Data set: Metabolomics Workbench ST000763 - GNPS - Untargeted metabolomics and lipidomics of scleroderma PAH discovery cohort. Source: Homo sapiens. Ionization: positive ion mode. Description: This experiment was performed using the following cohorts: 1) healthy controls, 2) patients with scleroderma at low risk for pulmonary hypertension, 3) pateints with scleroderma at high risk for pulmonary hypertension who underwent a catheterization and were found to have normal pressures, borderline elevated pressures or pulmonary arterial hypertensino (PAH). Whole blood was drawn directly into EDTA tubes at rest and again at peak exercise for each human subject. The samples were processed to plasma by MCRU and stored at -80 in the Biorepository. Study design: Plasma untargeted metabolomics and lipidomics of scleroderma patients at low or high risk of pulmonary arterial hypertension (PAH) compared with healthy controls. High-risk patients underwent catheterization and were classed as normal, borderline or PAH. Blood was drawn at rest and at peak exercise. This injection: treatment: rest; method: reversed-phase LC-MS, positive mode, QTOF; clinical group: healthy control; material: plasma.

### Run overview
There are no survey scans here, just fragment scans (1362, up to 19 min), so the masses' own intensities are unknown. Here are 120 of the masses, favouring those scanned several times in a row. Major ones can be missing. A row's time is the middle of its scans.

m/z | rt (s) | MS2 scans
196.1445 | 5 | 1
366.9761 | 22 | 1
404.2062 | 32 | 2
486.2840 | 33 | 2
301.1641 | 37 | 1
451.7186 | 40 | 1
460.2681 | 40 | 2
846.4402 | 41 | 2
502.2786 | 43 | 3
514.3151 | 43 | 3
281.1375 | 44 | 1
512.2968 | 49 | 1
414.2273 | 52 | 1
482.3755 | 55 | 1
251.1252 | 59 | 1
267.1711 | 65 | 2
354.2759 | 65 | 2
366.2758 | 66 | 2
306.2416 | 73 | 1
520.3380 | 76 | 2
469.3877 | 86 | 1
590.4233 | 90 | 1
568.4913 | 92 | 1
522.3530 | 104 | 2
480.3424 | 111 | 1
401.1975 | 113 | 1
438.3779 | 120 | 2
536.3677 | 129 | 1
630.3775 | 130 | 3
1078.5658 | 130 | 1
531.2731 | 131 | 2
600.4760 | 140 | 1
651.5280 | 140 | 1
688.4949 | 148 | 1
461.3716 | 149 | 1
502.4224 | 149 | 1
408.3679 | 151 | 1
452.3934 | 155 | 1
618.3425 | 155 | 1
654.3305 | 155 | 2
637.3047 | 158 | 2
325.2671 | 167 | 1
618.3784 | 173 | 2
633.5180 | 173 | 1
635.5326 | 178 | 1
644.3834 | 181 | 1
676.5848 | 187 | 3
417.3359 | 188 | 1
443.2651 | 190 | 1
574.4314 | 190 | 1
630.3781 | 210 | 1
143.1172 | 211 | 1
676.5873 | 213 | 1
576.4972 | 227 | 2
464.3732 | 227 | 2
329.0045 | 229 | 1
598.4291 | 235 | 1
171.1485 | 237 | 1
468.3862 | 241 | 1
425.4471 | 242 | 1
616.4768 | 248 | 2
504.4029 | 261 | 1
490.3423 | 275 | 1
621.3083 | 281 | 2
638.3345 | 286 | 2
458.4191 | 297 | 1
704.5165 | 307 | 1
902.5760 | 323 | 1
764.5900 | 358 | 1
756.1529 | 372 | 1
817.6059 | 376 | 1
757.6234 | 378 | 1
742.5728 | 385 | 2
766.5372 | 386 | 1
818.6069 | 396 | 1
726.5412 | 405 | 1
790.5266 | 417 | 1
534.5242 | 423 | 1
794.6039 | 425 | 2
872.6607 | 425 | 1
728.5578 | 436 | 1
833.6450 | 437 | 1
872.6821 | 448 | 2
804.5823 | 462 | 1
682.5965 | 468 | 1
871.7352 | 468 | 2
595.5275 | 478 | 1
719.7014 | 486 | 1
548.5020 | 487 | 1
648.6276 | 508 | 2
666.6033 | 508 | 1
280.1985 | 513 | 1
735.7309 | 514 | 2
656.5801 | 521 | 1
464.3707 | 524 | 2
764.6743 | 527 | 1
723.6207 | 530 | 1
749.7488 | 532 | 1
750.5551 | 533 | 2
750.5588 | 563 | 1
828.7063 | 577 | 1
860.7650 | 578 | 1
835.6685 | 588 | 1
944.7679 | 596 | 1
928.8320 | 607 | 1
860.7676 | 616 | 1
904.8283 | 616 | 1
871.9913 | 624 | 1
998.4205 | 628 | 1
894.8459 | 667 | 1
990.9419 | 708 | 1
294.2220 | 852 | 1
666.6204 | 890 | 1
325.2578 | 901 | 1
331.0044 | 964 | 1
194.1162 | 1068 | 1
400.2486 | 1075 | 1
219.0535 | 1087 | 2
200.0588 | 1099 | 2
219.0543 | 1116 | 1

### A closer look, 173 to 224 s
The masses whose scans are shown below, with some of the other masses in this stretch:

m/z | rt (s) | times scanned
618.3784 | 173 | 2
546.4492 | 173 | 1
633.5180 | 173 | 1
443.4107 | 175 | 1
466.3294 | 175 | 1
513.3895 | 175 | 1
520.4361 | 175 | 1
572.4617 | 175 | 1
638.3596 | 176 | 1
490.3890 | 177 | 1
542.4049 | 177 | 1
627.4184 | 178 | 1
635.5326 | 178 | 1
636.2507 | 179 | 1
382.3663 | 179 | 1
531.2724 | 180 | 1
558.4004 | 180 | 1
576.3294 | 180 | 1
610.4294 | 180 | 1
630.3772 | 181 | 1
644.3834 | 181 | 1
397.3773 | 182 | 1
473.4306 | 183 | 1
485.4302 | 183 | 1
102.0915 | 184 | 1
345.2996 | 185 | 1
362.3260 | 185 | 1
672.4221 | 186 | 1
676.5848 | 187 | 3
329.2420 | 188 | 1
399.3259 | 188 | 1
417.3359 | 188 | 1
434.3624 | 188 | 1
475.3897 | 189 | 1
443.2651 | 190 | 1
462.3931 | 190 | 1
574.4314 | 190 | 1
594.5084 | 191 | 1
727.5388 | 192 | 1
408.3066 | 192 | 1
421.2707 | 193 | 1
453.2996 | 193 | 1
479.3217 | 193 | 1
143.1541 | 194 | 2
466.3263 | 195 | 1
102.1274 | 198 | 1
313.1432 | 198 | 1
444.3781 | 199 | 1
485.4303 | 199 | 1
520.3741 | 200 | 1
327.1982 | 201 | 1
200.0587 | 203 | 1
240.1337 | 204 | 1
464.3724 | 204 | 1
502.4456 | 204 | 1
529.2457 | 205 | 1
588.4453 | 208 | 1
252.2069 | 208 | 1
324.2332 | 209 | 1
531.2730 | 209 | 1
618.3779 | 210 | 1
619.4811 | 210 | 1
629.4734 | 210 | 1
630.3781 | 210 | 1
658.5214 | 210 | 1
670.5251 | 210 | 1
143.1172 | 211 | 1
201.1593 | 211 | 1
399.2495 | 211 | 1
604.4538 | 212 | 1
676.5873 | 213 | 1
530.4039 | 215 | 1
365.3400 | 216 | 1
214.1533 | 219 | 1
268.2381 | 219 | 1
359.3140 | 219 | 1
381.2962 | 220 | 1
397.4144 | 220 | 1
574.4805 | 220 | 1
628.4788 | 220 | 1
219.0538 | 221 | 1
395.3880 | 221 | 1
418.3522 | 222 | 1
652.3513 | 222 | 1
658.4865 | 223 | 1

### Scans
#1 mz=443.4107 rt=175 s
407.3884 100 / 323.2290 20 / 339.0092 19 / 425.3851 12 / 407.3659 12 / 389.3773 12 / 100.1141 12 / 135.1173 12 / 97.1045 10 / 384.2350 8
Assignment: Composition C27H55O4+; not identified further. A better scan would help confirm this.
Peak formulas, by exact mass:
- 135.1173 C10H15+
- 389.3773 C27H49O+ (3 H2O lost)
- 407.3884 C27H51O2+ (2 H2O lost)

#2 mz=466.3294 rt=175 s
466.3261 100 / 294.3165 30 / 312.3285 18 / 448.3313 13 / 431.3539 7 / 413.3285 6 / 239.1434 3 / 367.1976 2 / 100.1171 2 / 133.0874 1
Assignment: Best ion formula, uncertain: C23H49NO6P+.

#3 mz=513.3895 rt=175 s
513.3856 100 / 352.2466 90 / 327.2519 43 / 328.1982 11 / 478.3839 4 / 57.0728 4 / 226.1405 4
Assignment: Tentative formulas, best first: C28H53N2O6+, score 0.15.

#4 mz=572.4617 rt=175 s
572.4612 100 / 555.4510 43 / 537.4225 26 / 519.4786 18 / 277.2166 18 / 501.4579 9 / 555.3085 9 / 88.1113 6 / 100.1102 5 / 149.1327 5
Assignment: Low-mass fragments fit 149.1327 C11H17+, 88.1113 C5H14N+.

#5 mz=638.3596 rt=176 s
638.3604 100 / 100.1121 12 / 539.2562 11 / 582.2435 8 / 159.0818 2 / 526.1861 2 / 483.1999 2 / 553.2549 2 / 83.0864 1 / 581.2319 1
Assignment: Low-mass fragments fit 100.1121 C6H14N+, 83.0864 C6H11+.

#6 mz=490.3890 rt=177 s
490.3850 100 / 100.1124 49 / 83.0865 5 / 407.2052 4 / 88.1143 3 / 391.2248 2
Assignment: Tentative formulas, best first: C30H52NO4+, score 0.55. Top candidate: [M+H]+ of C30H51NO4. If C30H52NO4+: fragments: 100.1124 C6H14N+, 83.0865 C6H11+.

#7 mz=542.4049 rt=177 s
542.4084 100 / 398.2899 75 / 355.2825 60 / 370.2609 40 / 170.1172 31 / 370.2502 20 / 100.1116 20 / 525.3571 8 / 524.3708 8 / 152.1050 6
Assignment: Low-mass fragments fit 100.1116 C6H14N+.

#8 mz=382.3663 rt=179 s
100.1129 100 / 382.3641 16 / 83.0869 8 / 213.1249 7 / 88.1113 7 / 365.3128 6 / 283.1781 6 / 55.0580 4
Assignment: Best ion formula, uncertain: C24H48NO2+. A better scan would help confirm this.
Peak formulas, by exact mass:
- 88.1113 C5H14N+
- 100.1129 C6H14N+
- 382.3641 C24H48NO2+ precursor

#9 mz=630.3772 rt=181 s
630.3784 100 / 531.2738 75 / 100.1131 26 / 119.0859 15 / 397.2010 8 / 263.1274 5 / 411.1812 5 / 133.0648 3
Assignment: Tentative formulas, best first: C39H52NO6+, score 0.18. Low-mass fragments fit 119.0859 C9H11+, 100.1131 C6H14N+.

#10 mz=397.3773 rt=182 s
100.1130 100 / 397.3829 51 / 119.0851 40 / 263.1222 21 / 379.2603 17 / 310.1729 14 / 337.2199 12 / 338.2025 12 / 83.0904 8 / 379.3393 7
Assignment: Low-mass fragments fit 119.0851 C9H11+, 100.1130 C6H14N+.

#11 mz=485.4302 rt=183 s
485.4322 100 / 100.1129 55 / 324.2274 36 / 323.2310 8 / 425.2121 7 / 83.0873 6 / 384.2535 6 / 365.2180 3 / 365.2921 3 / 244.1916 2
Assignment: Best ion formula, uncertain: C28H57N2O4+. A better scan would help confirm this.

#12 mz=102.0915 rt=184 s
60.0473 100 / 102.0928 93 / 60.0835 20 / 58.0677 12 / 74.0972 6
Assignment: Best ion formula, uncertain: C5H12NO+.

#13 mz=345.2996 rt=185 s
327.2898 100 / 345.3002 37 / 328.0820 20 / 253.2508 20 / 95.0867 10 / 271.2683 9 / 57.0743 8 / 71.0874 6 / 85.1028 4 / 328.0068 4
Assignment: Ion C20H41O4+, likely [M+H]+ of C20H40O4; structure open. A better scan would help confirm this.
Peak formulas, by exact mass:
- 327.2898 C20H39O3+ (H2O lost)
- 345.3002 C20H41O4+ precursor

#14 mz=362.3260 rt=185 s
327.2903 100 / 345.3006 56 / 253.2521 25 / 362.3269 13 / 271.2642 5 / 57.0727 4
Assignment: Comes out with scan 13, and together they fit one molecule, C20H40O4, as [M+H]+ there and [M+NH4]+ here. Likely the lipid MG 17:0 (C20H40O4, [M+NH4]+).
Peak formulas, by exact mass:
- 253.2521 C17H33O+
- 271.2642 C17H35O2+ (C3H9NO2 lost)
- 327.2903 C20H39O3+ (H2O + NH3 lost)
- 345.3006 C20H41O4+ (NH3 lost)
- 362.3269 C20H44NO4+ precursor

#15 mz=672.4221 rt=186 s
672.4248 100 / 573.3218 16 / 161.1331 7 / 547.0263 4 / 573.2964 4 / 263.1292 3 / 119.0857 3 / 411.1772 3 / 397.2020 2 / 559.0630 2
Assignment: Low-mass fragments fit 161.1331 C12H17+, 119.0857 C9H11+.

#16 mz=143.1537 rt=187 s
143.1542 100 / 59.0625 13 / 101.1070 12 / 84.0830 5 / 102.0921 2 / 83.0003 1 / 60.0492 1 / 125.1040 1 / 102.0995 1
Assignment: Best ion formula, uncertain: C8H19N2+. Another ion of the same compound would help confirm this.

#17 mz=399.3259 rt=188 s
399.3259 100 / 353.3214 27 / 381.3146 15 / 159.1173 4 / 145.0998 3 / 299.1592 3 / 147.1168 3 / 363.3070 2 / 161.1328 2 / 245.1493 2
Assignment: Best ion formula, uncertain: C27H43O2+.
Peak formulas, by exact mass:
- 147.1168 C11H15+
- 159.1173 C12H15+
- 161.1328 C12H17+
- 353.3214 C26H41+ (CH2O2 lost)
- 363.3070 C27H39+ (2 H2O lost)
- 381.3146 C27H41O+ (H2O lost)
- 399.3259 C27H43O2+ precursor

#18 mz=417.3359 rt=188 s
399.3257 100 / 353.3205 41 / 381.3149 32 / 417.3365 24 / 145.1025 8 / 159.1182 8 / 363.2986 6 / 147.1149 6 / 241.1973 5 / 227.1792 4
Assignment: Ion C27H45O3+, likely [M+H]+ of C27H44O3; structure open. Class: Steroids and steroid derivatives.
Candidates for C27H44O3 [M+H]+, with the chance of each:
- DHCEO, CC(C)CCCC(C)C1CCC2C3=CC(=O)C4(O)CC(O)CCC4(C)C3CCC21C: 0.06
- CC(C)CCCC(C)C1CCC2C3CC(=O)C4CC(=O)C(O)CC4(C)C3CCC12C: 0.06
- CC(C)CCCC(C)C1CCC2C3C(=O)C(=O)C4CC(O)CCC4(C)C3CCC12C: 0.06
- 2,22,25-trideoxyecdysone, CC(C)CCCC(C)C1CCC2(O)C3=CC(=O)C4CC(O)CCC4(C)C3CCC12C: 0.05
- something else: 0.77
Peak formulas, by exact mass:
- 227.1792 C17H23+ (C10H22O3 lost)
- 353.3205 C26H41+ (CH2O2 + H2O lost)
- 381.3149 C27H41O+ (2 H2O lost)
- 399.3257 C27H43O2+ (H2O lost)
- 417.3365 C27H45O3+ precursor

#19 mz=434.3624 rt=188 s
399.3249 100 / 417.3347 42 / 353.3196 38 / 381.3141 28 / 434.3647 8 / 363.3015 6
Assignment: Elutes with scan 18, and together they fit one molecule, C27H44O3, as [M+H]+ there and [M+NH4]+ here. So this ion is probably C27H48NO3+.
Peak formulas, by exact mass:
- 353.3196 C26H41+
- 381.3141 C27H41O+ (2 H2O + NH3 lost)
- 399.3249 C27H43O2+ (H2O + NH3 lost)
- 417.3347 C27H45O3+ (NH3 lost)
- 434.3647 C27H48NO3+ precursor

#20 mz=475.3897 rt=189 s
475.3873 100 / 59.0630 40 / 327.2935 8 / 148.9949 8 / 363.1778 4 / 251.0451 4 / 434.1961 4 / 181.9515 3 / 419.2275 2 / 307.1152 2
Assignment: Best ion formula, uncertain: C29H51N2O3+. Another ion of the same compound would help confirm this.

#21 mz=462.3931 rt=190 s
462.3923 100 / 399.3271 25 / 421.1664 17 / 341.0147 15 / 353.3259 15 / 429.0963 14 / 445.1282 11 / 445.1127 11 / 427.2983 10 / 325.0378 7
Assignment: Best ion formula, uncertain: C29H52NO3+.

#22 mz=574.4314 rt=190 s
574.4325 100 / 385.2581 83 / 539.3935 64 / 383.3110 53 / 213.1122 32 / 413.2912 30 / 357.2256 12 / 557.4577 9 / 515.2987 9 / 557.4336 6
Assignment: Best ion formula, uncertain: C31H60NO8+.
Peak formulas, by exact mass:
- 213.1122 C11H17O4+
- 357.2256 C19H33O6+
- 385.2581 C21H37O6+ (C10H23NO2 lost)
- 413.2912 C23H41O6+ (C8H19NO2 lost)
- 539.3935 C31H55O7+ (H2O + NH3 lost)
- 574.4325 C31H60NO8+ precursor

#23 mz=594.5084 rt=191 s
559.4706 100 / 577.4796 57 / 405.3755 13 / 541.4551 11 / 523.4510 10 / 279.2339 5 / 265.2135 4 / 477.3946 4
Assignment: Ion C36H68NO5+, likely [M+NH4]+ of C36H64O5; structure open.
Peak formulas, by exact mass:
- 477.3946 C30H53O4+ (C6H15NO lost)
- 523.4510 C36H59O2+
- 559.4706 C36H63O4+ (H2O + NH3 lost)
- 577.4796 C36H65O5+ (NH3 lost)

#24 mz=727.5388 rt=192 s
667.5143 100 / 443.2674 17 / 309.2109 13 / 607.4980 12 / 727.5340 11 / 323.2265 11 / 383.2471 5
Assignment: Tentative formulas, best first: C40H76N2O7P+, score 0.09.

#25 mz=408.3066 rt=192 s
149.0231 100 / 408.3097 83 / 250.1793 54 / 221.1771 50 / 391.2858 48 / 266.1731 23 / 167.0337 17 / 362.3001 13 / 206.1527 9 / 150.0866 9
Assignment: Composition C24H42NO4+; not identified further. Class: Benzene and substituted derivatives.
Peak formulas, by exact mass:
- 149.0231 C8H5O3+
- 167.0337 C8H7O4+
- 206.1527 C13H20NO+
- 221.1771 C14H23NO+•
- 250.1793 C15H24NO2+ (C9H18O2 lost)
- 391.2858 C24H39O4+ (NH3 lost)
- 408.3097 C24H42NO4+ precursor

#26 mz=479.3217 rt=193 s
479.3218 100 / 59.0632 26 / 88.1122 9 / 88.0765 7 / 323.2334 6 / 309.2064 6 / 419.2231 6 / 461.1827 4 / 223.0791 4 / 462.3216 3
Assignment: Low-mass fragments fit 88.1122 C5H14N+, 88.0765 C4H10NO+.

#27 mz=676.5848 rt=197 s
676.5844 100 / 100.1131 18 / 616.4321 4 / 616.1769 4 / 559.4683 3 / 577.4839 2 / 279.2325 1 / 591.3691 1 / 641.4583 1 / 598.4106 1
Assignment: Tentative formulas, best first: C42H78NO5+, score 0.18. Low-mass fragments fit 100.1131 C6H14N+.

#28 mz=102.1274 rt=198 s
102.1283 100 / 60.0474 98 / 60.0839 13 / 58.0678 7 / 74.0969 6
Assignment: Best ion formula, uncertain: C6H16N+.

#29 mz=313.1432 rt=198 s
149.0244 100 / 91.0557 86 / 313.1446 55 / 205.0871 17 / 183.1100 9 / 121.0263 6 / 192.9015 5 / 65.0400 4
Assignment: Composition C19H21O4+; not identified further. A better scan would help confirm this.

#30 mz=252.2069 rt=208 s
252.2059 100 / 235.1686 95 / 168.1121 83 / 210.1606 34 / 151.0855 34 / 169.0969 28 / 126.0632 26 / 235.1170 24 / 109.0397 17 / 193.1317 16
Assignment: Tentative formulas, best first: C14H26N3O+, score 0.12. Losses from the precursor: C3H6 to 210.1606. Low-mass fragments fit 109.0397 C5H5N2O+.

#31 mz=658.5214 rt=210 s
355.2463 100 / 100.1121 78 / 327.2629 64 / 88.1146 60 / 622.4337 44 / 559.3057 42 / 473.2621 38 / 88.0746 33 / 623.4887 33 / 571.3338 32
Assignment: Losses from the precursor: H2O + NH3 to 623.4887. Low-mass fragments fit 100.1121 C6H14N+.

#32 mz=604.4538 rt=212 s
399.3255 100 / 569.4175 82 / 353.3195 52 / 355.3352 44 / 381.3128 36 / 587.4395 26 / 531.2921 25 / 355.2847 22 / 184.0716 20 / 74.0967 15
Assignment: Losses from the precursor: H2O + NH3 to 569.4175. Low-mass fragments fit 74.0967 C4H12N+.

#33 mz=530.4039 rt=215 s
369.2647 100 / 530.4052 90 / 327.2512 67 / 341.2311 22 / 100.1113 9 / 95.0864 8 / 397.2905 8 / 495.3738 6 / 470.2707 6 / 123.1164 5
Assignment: Low-mass fragments fit 123.1164 C9H15+, 100.1113 C6H14N+, 95.0864 C7H11+.

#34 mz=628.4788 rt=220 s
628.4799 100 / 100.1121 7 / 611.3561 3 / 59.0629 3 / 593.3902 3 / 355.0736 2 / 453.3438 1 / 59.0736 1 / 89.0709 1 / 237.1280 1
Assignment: Low-mass fragments fit 100.1121 C6H14N+, 89.0709 C3H9N2O+.

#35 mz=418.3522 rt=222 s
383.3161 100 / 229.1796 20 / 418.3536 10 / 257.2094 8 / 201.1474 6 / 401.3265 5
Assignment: Ion C23H48NO5+, likely [M+NH4]+ of C23H44O5; structure open. Class: Glycerolipids.
Peak formulas, by exact mass:
- 201.1474 C11H21O3+
- 229.1796 C13H25O3+ (C10H23NO2 lost)
- 383.3161 C23H43O4+ (H2O + NH3 lost)
- 401.3265 C23H45O5+ (NH3 lost)
- 418.3536 C23H48NO5+ precursor

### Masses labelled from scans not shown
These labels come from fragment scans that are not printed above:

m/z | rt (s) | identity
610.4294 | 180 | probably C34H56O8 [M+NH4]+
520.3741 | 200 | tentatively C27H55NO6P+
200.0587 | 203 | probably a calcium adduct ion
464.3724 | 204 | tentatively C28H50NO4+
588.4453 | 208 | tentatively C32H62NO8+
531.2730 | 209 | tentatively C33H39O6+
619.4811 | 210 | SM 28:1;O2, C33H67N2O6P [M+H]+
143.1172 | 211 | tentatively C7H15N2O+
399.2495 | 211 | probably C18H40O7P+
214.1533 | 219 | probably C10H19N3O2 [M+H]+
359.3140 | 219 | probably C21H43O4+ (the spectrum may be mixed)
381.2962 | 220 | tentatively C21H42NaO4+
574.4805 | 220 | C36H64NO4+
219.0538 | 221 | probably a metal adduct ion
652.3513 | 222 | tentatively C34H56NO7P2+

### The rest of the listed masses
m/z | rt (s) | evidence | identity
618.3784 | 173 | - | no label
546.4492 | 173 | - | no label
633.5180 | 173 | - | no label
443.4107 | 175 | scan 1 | probably C27H55O4+
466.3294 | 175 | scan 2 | tentatively C23H49NO6P+
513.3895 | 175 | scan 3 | no label
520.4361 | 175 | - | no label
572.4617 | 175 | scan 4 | no label
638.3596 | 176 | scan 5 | no label
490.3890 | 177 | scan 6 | no label
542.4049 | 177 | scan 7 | no label
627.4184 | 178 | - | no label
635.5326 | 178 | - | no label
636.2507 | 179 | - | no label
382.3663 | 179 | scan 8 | tentatively C24H48NO2+
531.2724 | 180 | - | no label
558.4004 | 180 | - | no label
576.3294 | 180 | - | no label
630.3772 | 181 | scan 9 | no label
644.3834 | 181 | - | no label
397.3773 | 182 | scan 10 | no label
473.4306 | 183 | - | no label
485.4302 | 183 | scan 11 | tentatively C28H57N2O4+
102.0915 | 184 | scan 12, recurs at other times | tentatively C5H12NO+ (perhaps background, or a peak's tail)
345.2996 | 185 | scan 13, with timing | probably [M+H]+ of the molecule that gives 362.3260 (likely MG 17:0)
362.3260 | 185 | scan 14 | likely MG 17:0, C20H40O4 [M+NH4]+
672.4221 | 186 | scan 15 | no label
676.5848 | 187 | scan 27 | no label
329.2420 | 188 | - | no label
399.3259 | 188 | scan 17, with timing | probably [M+H-H2O]+ of the molecule that gives 417.3359 (C27H44O3)
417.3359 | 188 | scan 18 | probably C27H44O3 [M+H]+
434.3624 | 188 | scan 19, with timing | probably [M+NH4]+ of the molecule that gives 417.3359 (C27H44O3)
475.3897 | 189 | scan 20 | tentatively C29H51N2O3+
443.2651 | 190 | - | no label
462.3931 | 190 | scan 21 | tentatively C29H52NO3+
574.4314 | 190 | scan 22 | tentatively C31H60NO8+
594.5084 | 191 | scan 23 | probably C36H64O5 [M+NH4]+
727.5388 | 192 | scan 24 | no label
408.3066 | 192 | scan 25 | C24H42NO4+
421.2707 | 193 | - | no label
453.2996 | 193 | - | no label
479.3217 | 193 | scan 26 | no label
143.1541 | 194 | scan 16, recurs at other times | tentatively C8H19N2+ (perhaps background, or a peak's tail)
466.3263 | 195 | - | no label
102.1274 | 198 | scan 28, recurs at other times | tentatively C6H16N+ (perhaps background, or a peak's tail)
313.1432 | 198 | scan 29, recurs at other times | probably C19H21O4+ (perhaps background, or a peak's tail)
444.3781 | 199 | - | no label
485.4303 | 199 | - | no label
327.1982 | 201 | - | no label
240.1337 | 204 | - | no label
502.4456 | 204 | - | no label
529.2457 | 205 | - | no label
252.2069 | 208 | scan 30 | no label
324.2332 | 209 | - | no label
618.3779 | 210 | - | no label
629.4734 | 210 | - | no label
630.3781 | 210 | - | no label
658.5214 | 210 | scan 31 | no label
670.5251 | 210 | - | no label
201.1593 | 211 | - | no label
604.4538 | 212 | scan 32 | no label
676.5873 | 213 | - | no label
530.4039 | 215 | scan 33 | no label
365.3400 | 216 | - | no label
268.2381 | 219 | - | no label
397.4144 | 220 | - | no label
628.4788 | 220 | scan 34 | no label
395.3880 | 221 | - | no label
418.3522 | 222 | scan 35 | probably C23H44O5 [M+NH4]+
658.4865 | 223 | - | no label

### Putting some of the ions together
- At 185 s, 2 masses probably come from one molecule, likely MG 17:0 (C20H40O4): 362.3260 [M+NH4]+ and 345.2996 [M+H]+.
- At 188 s, 3 masses probably come from one molecule, C27H44O3: 417.3359 [M+H]+, 434.3624 [M+NH4]+ and 399.3259 [M+H-H2O]+.